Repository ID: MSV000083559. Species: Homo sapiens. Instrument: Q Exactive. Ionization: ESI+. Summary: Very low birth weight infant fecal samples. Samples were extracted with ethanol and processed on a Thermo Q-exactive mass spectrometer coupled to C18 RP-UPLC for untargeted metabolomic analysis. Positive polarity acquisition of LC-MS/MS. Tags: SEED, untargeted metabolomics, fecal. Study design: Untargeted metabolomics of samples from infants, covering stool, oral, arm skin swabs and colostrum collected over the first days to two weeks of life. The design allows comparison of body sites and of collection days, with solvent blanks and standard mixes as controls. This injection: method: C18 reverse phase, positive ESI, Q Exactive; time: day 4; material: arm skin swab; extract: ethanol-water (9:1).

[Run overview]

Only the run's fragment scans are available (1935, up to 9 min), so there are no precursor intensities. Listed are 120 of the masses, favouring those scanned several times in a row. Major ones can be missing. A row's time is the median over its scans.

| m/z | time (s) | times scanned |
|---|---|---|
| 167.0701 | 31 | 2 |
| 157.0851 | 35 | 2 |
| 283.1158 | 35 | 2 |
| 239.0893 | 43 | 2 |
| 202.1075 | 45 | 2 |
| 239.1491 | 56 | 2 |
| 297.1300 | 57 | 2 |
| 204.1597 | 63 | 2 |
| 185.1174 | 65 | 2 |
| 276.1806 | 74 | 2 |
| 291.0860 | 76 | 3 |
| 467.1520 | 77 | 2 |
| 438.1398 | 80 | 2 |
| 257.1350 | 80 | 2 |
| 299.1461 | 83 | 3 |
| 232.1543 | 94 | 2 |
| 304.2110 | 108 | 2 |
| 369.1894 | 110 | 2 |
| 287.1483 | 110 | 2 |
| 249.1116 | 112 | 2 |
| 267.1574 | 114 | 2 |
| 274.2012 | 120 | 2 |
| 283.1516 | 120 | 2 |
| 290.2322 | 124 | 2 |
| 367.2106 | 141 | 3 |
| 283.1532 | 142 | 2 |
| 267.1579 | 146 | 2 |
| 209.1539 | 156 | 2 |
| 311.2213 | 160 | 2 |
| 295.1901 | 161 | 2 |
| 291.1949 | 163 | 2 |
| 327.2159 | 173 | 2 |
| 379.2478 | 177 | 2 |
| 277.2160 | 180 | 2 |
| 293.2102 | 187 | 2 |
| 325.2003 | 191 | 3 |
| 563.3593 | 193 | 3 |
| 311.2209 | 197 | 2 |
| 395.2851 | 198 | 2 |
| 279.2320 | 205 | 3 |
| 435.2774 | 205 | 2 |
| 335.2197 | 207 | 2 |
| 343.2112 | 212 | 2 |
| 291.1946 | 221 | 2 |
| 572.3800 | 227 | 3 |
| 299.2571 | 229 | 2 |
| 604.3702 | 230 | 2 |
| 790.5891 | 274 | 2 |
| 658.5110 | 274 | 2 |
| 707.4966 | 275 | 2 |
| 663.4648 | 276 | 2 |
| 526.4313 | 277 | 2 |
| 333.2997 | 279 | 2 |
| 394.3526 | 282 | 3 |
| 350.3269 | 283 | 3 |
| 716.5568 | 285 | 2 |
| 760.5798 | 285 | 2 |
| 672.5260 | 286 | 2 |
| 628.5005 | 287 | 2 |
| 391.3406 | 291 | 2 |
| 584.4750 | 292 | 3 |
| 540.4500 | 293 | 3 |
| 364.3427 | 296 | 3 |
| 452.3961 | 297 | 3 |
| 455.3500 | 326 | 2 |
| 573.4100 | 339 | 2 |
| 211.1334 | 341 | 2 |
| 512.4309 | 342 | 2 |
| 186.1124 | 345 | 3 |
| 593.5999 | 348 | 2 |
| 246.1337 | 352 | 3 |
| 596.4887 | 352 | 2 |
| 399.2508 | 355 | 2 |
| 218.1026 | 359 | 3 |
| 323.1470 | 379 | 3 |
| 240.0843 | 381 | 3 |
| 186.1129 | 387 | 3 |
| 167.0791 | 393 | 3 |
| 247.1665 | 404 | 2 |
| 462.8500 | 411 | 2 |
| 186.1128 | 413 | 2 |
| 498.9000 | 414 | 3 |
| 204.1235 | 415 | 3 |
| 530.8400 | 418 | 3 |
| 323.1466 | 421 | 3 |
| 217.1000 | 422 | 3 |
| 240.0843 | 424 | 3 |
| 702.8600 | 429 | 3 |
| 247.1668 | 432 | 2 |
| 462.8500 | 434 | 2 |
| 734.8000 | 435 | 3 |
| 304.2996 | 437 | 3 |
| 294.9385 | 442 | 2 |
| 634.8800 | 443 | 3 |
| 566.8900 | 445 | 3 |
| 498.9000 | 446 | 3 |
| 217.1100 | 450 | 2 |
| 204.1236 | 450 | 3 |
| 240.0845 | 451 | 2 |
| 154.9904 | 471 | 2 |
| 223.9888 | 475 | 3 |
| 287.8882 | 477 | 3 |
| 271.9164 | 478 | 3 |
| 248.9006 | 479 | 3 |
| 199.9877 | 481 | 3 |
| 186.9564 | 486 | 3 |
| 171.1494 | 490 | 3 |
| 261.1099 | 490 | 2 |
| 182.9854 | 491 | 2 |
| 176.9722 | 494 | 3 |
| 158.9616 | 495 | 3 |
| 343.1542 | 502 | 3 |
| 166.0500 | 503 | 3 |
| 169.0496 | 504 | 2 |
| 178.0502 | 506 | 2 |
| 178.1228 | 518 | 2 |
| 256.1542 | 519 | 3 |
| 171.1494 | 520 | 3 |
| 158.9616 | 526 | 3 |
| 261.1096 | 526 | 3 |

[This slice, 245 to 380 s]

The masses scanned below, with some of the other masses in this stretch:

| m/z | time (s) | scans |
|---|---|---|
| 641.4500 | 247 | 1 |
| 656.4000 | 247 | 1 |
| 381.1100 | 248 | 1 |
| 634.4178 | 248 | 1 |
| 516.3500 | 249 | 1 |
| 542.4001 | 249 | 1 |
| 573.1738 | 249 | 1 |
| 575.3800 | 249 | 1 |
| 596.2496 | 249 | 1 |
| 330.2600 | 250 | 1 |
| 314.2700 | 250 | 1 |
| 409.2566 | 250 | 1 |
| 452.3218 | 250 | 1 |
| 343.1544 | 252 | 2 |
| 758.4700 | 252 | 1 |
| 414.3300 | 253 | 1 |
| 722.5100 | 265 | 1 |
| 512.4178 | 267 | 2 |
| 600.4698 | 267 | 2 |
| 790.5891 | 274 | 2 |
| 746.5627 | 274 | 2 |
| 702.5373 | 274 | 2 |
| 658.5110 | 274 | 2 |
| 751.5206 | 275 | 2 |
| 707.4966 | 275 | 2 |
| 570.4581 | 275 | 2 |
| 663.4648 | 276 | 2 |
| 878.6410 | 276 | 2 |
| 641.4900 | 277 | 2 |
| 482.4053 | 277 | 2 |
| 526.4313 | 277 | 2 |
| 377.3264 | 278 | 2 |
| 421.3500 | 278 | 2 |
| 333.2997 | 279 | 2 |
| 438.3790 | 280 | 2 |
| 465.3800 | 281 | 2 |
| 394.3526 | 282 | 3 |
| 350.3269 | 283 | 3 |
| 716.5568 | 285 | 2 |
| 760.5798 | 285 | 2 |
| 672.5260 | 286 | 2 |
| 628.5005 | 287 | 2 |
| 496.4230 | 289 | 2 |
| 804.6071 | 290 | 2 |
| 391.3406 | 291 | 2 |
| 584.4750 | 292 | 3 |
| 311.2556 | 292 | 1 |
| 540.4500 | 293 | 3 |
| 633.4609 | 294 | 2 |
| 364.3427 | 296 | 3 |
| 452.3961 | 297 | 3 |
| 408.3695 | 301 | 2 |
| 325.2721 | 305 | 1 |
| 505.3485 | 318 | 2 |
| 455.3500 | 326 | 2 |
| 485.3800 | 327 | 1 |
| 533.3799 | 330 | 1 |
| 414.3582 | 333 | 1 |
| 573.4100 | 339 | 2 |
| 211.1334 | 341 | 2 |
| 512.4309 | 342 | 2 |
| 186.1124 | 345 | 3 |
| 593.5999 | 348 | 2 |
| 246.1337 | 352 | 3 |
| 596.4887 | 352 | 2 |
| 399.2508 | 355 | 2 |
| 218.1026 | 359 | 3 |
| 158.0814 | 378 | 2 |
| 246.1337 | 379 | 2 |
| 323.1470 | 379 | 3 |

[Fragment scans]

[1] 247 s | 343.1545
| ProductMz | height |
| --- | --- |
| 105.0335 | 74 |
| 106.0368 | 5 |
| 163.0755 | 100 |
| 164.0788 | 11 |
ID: [M+H]+ of C20H22O5; best candidate, uncertain: Di(propylene glycol) dibenzoate, CC(COCC(C)OC(=O)c1ccccc1)OC(=O)c1ccccc1. Estimated probability 0.61. Likely class: Benzene and substituted derivatives.
Assigned peaks: 105.0335: C7H5O+; 163.0755: C10H11O2+
Ranked candidates for C20H22O5 [M+H]+: Di(propylene glycol) dibenzoate, CC(COCC(C)OC(=O)c1ccccc1)OC(=O)c1ccccc1 0.61; 2-(2-benzoyloxypropoxy)propyl benzoate, CC(COC(=O)c1ccccc1)OCC(C)OC(=O)c1ccccc1 0.11; 3-(3-benzoyloxypropoxy)propyl benzoate, O=C(OCCCOCCCOC(=O)c1ccccc1)c1ccccc1 0.10; 2-(1-benzoyloxypropan-2-yloxy)propyl benzoate, CC(COC(=O)c1ccccc1)OC(C)COC(=O)c1ccccc1 0.09; other 0.09

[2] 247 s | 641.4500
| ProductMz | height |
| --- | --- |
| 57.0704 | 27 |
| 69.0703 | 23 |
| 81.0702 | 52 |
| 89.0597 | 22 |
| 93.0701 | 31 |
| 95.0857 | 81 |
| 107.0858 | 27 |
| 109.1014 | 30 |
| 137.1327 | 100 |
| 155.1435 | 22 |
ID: Fragments with one fitting formula: 137.1327 C10H17+, 109.1014 C8H13+, 107.0858 C8H11+, 95.0857 C7H11+, 93.0701 C7H9+, 89.0597 C4H9O2+, 81.0702 C6H9+, 69.0703 C5H9+, 57.0704 C4H9+. Commonly read as 89.0597 (polyethylene glycol unit), though other structures fit. Formula candidates: C32H65O12+, score 0.21. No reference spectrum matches.

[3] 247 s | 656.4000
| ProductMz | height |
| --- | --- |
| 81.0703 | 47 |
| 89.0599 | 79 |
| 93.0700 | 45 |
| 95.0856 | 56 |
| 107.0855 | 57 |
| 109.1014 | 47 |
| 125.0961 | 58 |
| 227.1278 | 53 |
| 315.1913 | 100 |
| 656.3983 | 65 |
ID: Fragments with one fitting formula: 109.1014 C8H13+, 107.0855 C8H11+, 95.0856 C7H11+, 93.0700 C7H9+, 89.0599 C4H9O2+, 81.0703 C6H9+. Commonly read as 89.0599 (polyethylene glycol unit), though other structures fit. No formula scored well. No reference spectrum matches.

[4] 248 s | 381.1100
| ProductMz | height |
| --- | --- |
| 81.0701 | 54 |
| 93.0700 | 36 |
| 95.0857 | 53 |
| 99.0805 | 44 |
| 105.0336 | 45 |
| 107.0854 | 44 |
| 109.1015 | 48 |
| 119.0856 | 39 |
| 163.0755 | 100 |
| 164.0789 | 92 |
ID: Appears at about the same time as scan 1, and together they fit one molecule, C20H22O5, as [M+H]+ there and [M+K]+ here. The ion is then C20H22KO5+.
Assigned peaks: 81.0701: C6H9+; 93.0700: C7H9+; 95.0857: C7H11+; 99.0805: C6H11O+; 105.0336: C7H5O+; 107.0854: C8H11+; 109.1015: C8H13+; 119.0856: C9H11+; 163.0755: C10H11O2+

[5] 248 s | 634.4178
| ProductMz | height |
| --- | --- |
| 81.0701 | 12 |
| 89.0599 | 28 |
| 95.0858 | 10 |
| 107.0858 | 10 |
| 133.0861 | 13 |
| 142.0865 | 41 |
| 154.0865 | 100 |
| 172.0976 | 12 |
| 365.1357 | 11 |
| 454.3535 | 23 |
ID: Mass differences fit C6H12O6 to 454.3535. Fragments with one fitting formula: 172.0976 C8H14NO3+, 107.0858 C8H11+, 95.0858 C7H11+, 89.0599 C4H9O2+, 81.0701 C6H9+. Commonly read as 89.0599 (polyethylene glycol unit), though other structures fit. No formula scored well. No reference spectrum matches.

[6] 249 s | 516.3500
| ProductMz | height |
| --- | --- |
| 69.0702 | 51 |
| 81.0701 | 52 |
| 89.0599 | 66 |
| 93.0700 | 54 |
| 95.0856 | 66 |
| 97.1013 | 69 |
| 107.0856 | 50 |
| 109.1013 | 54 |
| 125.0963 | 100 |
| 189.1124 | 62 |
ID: Tentative composition C27H50NO8+. Another ion of the same compound would help confirm this. Estimated probability 0.63.
Assigned peaks: 69.0702: C5H9+; 81.0701: C6H9+; 93.0700: C7H9+; 95.0856: C7H11+; 97.1013: C7H13+; 107.0856: C8H11+; 109.1013: C8H13+; 189.1124: C9H17O4+

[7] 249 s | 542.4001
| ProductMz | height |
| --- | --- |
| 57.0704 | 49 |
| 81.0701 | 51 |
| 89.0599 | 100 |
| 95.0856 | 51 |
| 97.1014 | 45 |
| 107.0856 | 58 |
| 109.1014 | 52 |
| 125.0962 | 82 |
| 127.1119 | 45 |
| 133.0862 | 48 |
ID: Fragments with one fitting formula: 109.1014 C8H13+, 107.0856 C8H11+, 97.1014 C7H13+, 95.0856 C7H11+, 89.0599 C4H9O2+, 81.0701 C6H9+, 57.0704 C4H9+. Commonly read as 89.0599 (polyethylene glycol unit), though other structures fit. No formula scored well. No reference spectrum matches.

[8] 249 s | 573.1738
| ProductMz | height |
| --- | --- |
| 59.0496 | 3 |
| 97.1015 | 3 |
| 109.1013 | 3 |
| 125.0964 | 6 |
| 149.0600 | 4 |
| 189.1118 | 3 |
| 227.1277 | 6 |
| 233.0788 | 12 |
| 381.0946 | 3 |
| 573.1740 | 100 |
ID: Likely formula C30H30O10 ([M+Na]+, ion C30H30NaO10+). This scan alone may not settle the call. Estimated probability 0.75.
Assigned peaks: 59.0496: C3H7O+; 97.1015: C7H13+; 109.1013: C8H13+; 149.0600: C9H9O2+; 189.1118: C9H17O4+; 227.1277: C12H19O4+; 233.0788: C11H14NaO4+; 381.0946: C19H18NaO7+; 573.1740: precursor
Ranked candidates for C30H30O10 [M+Na]+: O=C(OCCOCCOC(=O)c1ccccc1C(=O)OCCOCCOC(=O)c1ccccc1)c1ccccc1 (in silico) 0.16; other 0.84

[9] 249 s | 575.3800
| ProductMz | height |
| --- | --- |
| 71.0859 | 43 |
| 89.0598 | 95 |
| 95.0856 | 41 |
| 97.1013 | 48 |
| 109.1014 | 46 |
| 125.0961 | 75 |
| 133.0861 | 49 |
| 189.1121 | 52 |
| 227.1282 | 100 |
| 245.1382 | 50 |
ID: Formula candidates: C30H55O10+, score 0.52. The first would be C30H54O10 as [M+H]+. If C30H55O10+: assigned product ions: 245.1382 C12H21O5+, 227.1282 C12H19O4+, 189.1121 C9H17O4+, 133.0861 C6H13O3+, 109.1014 C8H13+, 97.1013 C7H13+, 95.0856 C7H11+, 89.0598 C4H9O2+, 71.0859 C5H11+. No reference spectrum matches.

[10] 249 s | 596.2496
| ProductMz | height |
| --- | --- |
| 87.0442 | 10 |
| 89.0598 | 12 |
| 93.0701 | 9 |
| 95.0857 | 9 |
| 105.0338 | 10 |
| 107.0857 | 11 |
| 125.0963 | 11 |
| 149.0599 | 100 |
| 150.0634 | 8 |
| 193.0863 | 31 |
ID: Fragments with one fitting formula: 107.0857 C8H11+, 95.0857 C7H11+, 93.0701 C7H9+, 89.0598 C4H9O2+, 87.0442 C4H7O2+. Formula candidates: C32H38NO10+, score 0.13. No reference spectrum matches.

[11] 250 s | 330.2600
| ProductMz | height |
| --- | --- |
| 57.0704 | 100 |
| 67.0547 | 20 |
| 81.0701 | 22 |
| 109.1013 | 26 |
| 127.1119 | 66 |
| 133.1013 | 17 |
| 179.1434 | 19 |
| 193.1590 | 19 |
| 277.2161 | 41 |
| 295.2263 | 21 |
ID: Tentative composition C16H37NNaO4+. Another ion of the same compound would help confirm this. Estimated probability 0.63.
Assigned peaks: 57.0704: C4H9+; 67.0547: C5H7+; 81.0701: C6H9+; 109.1013: C8H13+; 127.1119: C8H15O+; 133.1013: C10H13+; 179.1434: C12H19O+; 193.1590: C13H21O+

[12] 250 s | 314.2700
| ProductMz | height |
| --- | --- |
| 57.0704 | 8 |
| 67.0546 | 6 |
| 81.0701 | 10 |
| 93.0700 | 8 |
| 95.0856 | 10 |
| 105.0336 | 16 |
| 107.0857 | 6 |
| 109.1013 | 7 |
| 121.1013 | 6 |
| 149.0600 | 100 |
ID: Ion formula C18H36NO3+; adduct and structure open.

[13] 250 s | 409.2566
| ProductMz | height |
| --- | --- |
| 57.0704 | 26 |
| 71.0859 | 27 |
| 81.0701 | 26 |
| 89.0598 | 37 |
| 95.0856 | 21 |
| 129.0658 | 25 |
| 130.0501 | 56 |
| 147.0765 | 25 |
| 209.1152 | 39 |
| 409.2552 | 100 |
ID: Ion formula C21H38NaO6+; adduct and structure open. Estimated probability 0.97. Likely class: Glycerolipids. Another ion of the same compound would help confirm this.
Assigned peaks: 57.0704: C4H9+; 71.0859: C5H11+; 81.0701: C6H9+; 95.0856: C7H11+; 209.1152: C10H18NaO3+; 409.2552: precursor

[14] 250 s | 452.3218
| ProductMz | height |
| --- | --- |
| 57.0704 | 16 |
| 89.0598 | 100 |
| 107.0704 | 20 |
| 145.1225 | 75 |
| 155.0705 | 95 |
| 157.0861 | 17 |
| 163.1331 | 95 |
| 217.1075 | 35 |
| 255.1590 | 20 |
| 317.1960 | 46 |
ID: [M+NH4]+ of C22H42O8, probably Bis[2-(2-butoxyethoxy)ethyl] hexandioate, CCCCOCCOCCOC(=O)CCCCC(=O)OCCOCCOCCCC. Estimated probability 0.70.
Assigned peaks: 57.0704: C4H9+; 89.0598: C4H9O2+; 107.0704: C4H11O3+; 145.1225: C8H17O2+; 155.0705: C8H11O3+; 157.0861: C8H13O3+; 163.1331: C8H19O3+; 217.1075: C10H17O5+
Ranked candidates for C22H42O8 [M+NH4]+: Bis[2-(2-butoxyethoxy)ethyl] hexandioate, CCCCOCCOCCOC(=O)CCCCC(=O)OCCOCCOCCCC 0.70; bis[2-(2-butoxyethoxy)ethyl] 2-propylpropanedioate, CCCCOCCOCCOC(=O)C(CCC)C(=O)OCCOCCOCCCC 0.03; other 0.27

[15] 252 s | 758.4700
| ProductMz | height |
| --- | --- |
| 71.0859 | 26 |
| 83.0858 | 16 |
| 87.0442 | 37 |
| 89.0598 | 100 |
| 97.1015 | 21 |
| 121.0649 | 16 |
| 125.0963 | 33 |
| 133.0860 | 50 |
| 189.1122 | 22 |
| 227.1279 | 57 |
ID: Fragments with one fitting formula: 97.1015 C7H13+, 89.0598 C4H9O2+, 87.0442 C4H7O2+, 83.0858 C6H11+, 71.0859 C5H11+. Commonly read as 89.0598 (polyethylene glycol unit), though other structures fit. Formula candidates: C39H68NO13+, score 0.18. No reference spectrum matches.

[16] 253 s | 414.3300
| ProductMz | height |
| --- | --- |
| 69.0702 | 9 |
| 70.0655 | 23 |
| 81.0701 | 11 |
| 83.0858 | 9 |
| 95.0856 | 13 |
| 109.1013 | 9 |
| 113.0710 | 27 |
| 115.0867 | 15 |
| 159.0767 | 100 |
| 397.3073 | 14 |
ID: Level 2: Citrulline-C16:0 | C22H43N3O4 | [M+H]+ | CCCCCCCCCCCCCCCC(=O)NC(CCCNC(N)=O)C(=O)O Chain isomers are possible.
Assigned peaks: 69.0702: C5H9+; 70.0655: C4H8N+; 81.0701: C6H9+; 83.0858: C6H11+; 95.0856: C7H11+; 109.1013: C8H13+; 113.0710: C5H9N2O+; 115.0867: C5H11N2O+; 159.0767: C6H11N2O3+; 397.3073: C22H41N2O4+ (NH3 lost)

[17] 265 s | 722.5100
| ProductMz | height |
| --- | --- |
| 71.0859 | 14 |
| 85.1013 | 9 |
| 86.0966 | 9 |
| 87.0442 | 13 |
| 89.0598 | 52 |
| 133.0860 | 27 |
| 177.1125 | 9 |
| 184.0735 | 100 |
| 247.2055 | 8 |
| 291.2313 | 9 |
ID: Precursor ion composition C41H73NO7P+; no structure assigned.
Assigned peaks: 71.0859: C5H11+; 85.1013: C6H13+; 86.0966: C5H12N+; 87.0442: C4H7O2+; 184.0735: C5H15NO4P+; 247.2055: C17H27O+; 291.2313: C19H31O2+

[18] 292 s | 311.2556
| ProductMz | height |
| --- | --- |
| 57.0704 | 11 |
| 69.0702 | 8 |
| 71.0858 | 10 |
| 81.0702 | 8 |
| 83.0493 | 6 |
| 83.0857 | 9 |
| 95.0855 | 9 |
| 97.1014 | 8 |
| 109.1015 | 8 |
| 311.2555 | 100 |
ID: MG 16:1, C19H36O4, [M+H-H2O]+ (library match). The chain is known only by its carbons and double bonds. Compound class: monoacylglycerol.
Assigned peaks: 57.0704: C4H9+; 69.0702: C5H9+; 71.0858: C5H11+; 81.0702: C6H9+; 83.0493: C5H7O+; 83.0857: C6H11+; 95.0855: C7H11+; 97.1014: C7H13+; 109.1015: C8H13+; 311.2555: precursor

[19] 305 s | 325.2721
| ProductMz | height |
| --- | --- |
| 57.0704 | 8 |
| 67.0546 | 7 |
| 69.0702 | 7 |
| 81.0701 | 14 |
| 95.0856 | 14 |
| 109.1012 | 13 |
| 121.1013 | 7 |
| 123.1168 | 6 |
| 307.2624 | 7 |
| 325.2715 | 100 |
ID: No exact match. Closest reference: FOH 18:2 ([M+H]+ 267.2682), shifted by +58.0055 (+C2H2O2). So [M+H]+ of C20H36O3. The link is tentative.
Assigned peaks: 57.0704: C4H9+; 67.0546: C5H7+; 69.0702: C5H9+; 81.0701: C6H9+; 95.0856: C7H11+; 109.1012: C8H13+; 123.1168: C9H15+; 307.2624: C20H35O2+ (H2O lost); 325.2715: precursor

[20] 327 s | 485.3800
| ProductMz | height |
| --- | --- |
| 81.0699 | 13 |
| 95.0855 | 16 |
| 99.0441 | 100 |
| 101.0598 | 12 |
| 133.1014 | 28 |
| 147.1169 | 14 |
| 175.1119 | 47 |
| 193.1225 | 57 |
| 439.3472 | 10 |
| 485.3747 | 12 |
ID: Likely formula C26H54O6 ([M+Na]+, ion C26H54NaO6+). Estimated probability 0.92. Likely class: Organooxygen compounds. Another ion of the same compound would help confirm this.
Assigned peaks: 81.0699: C6H9+; 95.0855: C7H11+; 99.0441: C5H7O2+; 101.0598: C5H9O2+; 133.1014: C10H13+; 147.1169: C11H15+; 175.1119: C12H15O+; 193.1225: C12H17O2+

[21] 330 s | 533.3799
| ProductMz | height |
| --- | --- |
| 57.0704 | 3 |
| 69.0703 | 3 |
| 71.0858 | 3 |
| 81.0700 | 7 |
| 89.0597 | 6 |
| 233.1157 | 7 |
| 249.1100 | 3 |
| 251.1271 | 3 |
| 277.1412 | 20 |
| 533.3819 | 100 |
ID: Likely formula C30H54O6 ([M+Na]+, ion C30H54NaO6+). Estimated probability 0.90.
Assigned peaks: 57.0704: C4H9+; 69.0703: C5H9+; 71.0858: C5H11+; 81.0700: C6H9+; 233.1157: C12H18NaO3+; 249.1100: C12H18NaO4+; 277.1412: C14H22NaO4+; 533.3819: precursor

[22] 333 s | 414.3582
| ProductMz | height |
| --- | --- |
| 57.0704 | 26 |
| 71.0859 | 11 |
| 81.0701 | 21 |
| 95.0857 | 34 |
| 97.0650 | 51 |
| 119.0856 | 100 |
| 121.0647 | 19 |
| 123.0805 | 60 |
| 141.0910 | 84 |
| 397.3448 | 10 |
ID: Likely formula C24H44O4 ([M+NH4]+, ion C24H48NO4+). Estimated probability 0.98.
Assigned peaks: 57.0704: C4H9+; 71.0859: C5H11+; 81.0701: C6H9+; 95.0857: C7H11+; 97.0650: C6H9O+; 119.0856: C9H11+; 121.0647: C8H9O+; 141.0910: C8H13O2+

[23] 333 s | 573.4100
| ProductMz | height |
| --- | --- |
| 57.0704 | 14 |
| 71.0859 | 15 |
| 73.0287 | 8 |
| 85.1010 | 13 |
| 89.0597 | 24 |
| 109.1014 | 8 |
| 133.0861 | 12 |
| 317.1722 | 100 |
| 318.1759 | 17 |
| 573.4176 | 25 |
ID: Likely formula C33H58O6 ([M+Na]+, ion C33H58NaO6+). Estimated probability 0.90.
Assigned peaks: 57.0704: C4H9+; 71.0859: C5H11+; 73.0287: C3H5O2+; 85.1010: C6H13+; 109.1014: C8H13+; 317.1722: C17H26NaO4+; 573.4176: precursor

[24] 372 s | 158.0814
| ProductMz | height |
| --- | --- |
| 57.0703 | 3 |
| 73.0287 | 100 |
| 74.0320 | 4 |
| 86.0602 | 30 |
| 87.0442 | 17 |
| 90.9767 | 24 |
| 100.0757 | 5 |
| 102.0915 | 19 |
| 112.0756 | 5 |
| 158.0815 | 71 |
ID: Tentative composition C7H12NO3+. Estimated probability 0.81.
Assigned peaks: 73.0287: C3H5O2+ (C4H7NO lost); 86.0602: C4H8NO+ (C3H4O2 lost); 87.0442: C4H7O2+ (C3H5NO lost); 100.0757: C5H10NO+ (C2H2O2 lost); 102.0915: C5H12NO+ (C2O2 lost); 112.0756: C6H10NO+ (CH2O2 lost); 158.0815: precursor

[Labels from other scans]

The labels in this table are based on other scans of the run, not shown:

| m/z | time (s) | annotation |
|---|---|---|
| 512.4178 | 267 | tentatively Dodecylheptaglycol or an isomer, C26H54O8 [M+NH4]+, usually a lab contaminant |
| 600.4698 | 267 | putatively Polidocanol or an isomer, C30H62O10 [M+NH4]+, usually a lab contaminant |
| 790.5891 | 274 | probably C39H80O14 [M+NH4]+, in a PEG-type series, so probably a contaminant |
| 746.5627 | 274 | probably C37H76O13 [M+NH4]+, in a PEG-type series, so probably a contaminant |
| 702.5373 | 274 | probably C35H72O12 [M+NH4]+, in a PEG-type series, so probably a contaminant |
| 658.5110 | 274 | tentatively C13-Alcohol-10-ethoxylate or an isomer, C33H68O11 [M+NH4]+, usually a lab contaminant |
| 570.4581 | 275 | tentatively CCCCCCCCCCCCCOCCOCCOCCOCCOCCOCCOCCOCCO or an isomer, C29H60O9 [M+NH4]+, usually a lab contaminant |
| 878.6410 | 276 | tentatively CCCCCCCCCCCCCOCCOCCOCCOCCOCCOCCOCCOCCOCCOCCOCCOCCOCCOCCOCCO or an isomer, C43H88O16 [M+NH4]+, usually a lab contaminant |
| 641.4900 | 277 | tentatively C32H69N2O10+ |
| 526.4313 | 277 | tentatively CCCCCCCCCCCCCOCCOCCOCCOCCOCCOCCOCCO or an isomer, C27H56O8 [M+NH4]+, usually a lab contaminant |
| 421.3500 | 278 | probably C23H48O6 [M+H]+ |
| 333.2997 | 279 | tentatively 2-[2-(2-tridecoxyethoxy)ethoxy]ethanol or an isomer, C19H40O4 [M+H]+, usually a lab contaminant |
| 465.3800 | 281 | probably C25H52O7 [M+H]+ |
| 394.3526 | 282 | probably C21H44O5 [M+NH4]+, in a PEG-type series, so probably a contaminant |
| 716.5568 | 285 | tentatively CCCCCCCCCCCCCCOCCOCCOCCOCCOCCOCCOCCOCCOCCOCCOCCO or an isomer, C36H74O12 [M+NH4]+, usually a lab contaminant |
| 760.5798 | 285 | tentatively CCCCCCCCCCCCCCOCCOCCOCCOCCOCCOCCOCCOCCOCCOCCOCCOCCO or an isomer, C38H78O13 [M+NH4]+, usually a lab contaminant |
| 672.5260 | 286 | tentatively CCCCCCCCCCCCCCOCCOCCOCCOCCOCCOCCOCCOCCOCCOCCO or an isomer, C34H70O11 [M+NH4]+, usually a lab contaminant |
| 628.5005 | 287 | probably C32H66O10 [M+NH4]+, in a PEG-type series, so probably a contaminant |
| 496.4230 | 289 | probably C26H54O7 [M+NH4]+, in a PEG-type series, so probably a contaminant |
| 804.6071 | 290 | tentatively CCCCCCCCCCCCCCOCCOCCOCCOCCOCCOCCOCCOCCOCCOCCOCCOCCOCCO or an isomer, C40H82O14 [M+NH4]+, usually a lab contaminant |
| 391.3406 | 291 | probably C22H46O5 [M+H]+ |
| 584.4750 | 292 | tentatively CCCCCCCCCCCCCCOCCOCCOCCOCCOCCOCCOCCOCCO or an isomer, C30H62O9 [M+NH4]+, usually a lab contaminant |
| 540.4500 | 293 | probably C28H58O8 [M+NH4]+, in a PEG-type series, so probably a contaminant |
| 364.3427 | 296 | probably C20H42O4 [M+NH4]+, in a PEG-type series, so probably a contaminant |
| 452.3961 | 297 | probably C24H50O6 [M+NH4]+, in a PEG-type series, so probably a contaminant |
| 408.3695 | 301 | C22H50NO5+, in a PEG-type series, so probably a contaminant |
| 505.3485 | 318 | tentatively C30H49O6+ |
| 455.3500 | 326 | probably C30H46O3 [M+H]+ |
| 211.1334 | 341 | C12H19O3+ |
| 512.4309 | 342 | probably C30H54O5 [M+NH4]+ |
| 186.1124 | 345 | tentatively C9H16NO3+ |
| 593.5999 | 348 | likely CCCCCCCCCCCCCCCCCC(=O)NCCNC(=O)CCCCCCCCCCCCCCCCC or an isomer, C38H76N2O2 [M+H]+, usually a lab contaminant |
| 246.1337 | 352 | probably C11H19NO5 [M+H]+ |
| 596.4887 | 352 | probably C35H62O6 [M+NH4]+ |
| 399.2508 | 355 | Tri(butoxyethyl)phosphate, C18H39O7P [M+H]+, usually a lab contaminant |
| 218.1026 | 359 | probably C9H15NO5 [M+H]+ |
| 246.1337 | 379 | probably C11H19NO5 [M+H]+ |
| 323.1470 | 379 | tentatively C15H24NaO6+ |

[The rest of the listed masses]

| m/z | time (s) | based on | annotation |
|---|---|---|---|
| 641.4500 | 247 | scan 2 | unknown |
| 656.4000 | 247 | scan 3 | unknown |
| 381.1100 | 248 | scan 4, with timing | probably [M+K]+ of the molecule that gives 343.1544 (tentatively Di(propylene glycol) dibenzoate), usually a lab contaminant |
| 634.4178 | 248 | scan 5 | unknown |
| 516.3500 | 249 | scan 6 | tentatively C27H50NO8+ |
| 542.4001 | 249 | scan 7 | unknown |
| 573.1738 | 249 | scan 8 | probably C30H30O10 [M+Na]+ |
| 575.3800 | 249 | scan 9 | unknown |
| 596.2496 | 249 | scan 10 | unknown |
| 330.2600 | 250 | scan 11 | tentatively C16H37NNaO4+ |
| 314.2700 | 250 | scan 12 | probably C18H36NO3+ |
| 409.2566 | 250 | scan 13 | probably C21H38NaO6+ |
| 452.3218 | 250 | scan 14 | likely Bis[2-(2-butoxyethoxy)ethyl] hexandioate, C22H42O8 [M+NH4]+, usually a lab contaminant |
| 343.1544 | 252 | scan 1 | tentatively Di(propylene glycol) dibenzoate, C20H22O5 [M+H]+, usually a lab contaminant |
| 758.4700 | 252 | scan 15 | unknown |
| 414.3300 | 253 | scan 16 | putatively Citrulline-C16:0 or an isomer, C22H43N3O4 [M+H]+ |
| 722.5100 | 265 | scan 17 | C41H73NO7P+ |
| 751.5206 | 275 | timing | probably [M+Na]+ of the molecule that gives 746.5627 (C37H76O13), in a PEG-type series, so probably a contaminant |
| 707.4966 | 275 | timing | probably [M+Na]+ of the molecule that gives 702.5373 (C35H72O12), in a PEG-type series, so probably a contaminant |
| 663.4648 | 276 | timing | probably [M+Na]+ of the molecule that gives 658.5110 (tentatively C13-Alcohol-10-ethoxylate or an isomer), usually a lab contaminant |
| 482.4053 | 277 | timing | probably [M+NH4]+ of the molecule that gives 465.3800 (C25H52O7) |
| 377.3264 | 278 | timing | probably [M+H]+ of the molecule that gives 394.3526 (C21H44O5), in a PEG-type series, so probably a contaminant |
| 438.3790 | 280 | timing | probably [M+NH4]+ of the molecule that gives 421.3500 (C23H48O6) |
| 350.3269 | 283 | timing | probably [M+NH4]+ of the molecule that gives 333.2997 (tentatively 2-[2-(2-tridecoxyethoxy)ethoxy]ethanol or an isomer), usually a lab contaminant |
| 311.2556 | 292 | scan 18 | putatively MG 16:1, C19H36O4 [M+H-H2O]+ |
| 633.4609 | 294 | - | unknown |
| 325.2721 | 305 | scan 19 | probably C20H36O3 [M+H]+ |
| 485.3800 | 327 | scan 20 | probably C26H54O6 [M+Na]+ |
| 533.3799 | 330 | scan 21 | probably C30H54O6 [M+Na]+ |
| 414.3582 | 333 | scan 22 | probably C24H44O4 [M+NH4]+ |
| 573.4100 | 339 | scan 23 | probably C33H58O6 [M+Na]+ |
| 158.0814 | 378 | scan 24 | tentatively C7H12NO3+ |

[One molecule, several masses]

- At 252 s, 2 masses probably come from one molecule, tentatively Di(propylene glycol) dibenzoate (C20H22O5), usually a lab contaminant: 343.1544 [M+H]+ and 381.1100 [M+K]+.
- At 274 s, 2 masses probably come from one molecule, C37H76O13, in a PEG-type series, so probably a contaminant: 746.5627 [M+NH4]+ and 751.5206 [M+Na]+.
- At 274 s, 2 masses probably come from one molecule, C35H72O12, in a PEG-type series, so probably a contaminant: 702.5373 [M+NH4]+ and 707.4966 [M+Na]+.
- At 274 s, 2 masses probably come from one molecule, tentatively C13-Alcohol-10-ethoxylate or an isomer (C33H68O11), usually a lab contaminant: 658.5110 [M+NH4]+ and 663.4648 [M+Na]+.
- At 278 s, 2 masses probably come from one molecule, C23H48O6: 421.3500 [M+H]+ and 438.3790 [M+NH4]+.
- At 279 s, 2 masses probably come from one molecule, tentatively 2-[2-(2-tridecoxyethoxy)ethoxy]ethanol or an isomer (C19H40O4), usually a lab contaminant: 333.2997 [M+H]+ and 350.3269 [M+NH4]+.
- At 281 s, 2 masses probably come from one molecule, C25H52O7: 465.3800 [M+H]+ and 482.4053 [M+NH4]+.
- At 282 s, 2 masses probably come from one molecule, C21H44O5, in a PEG-type series, so probably a contaminant: 394.3526 [M+NH4]+ and 377.3264 [M+H]+.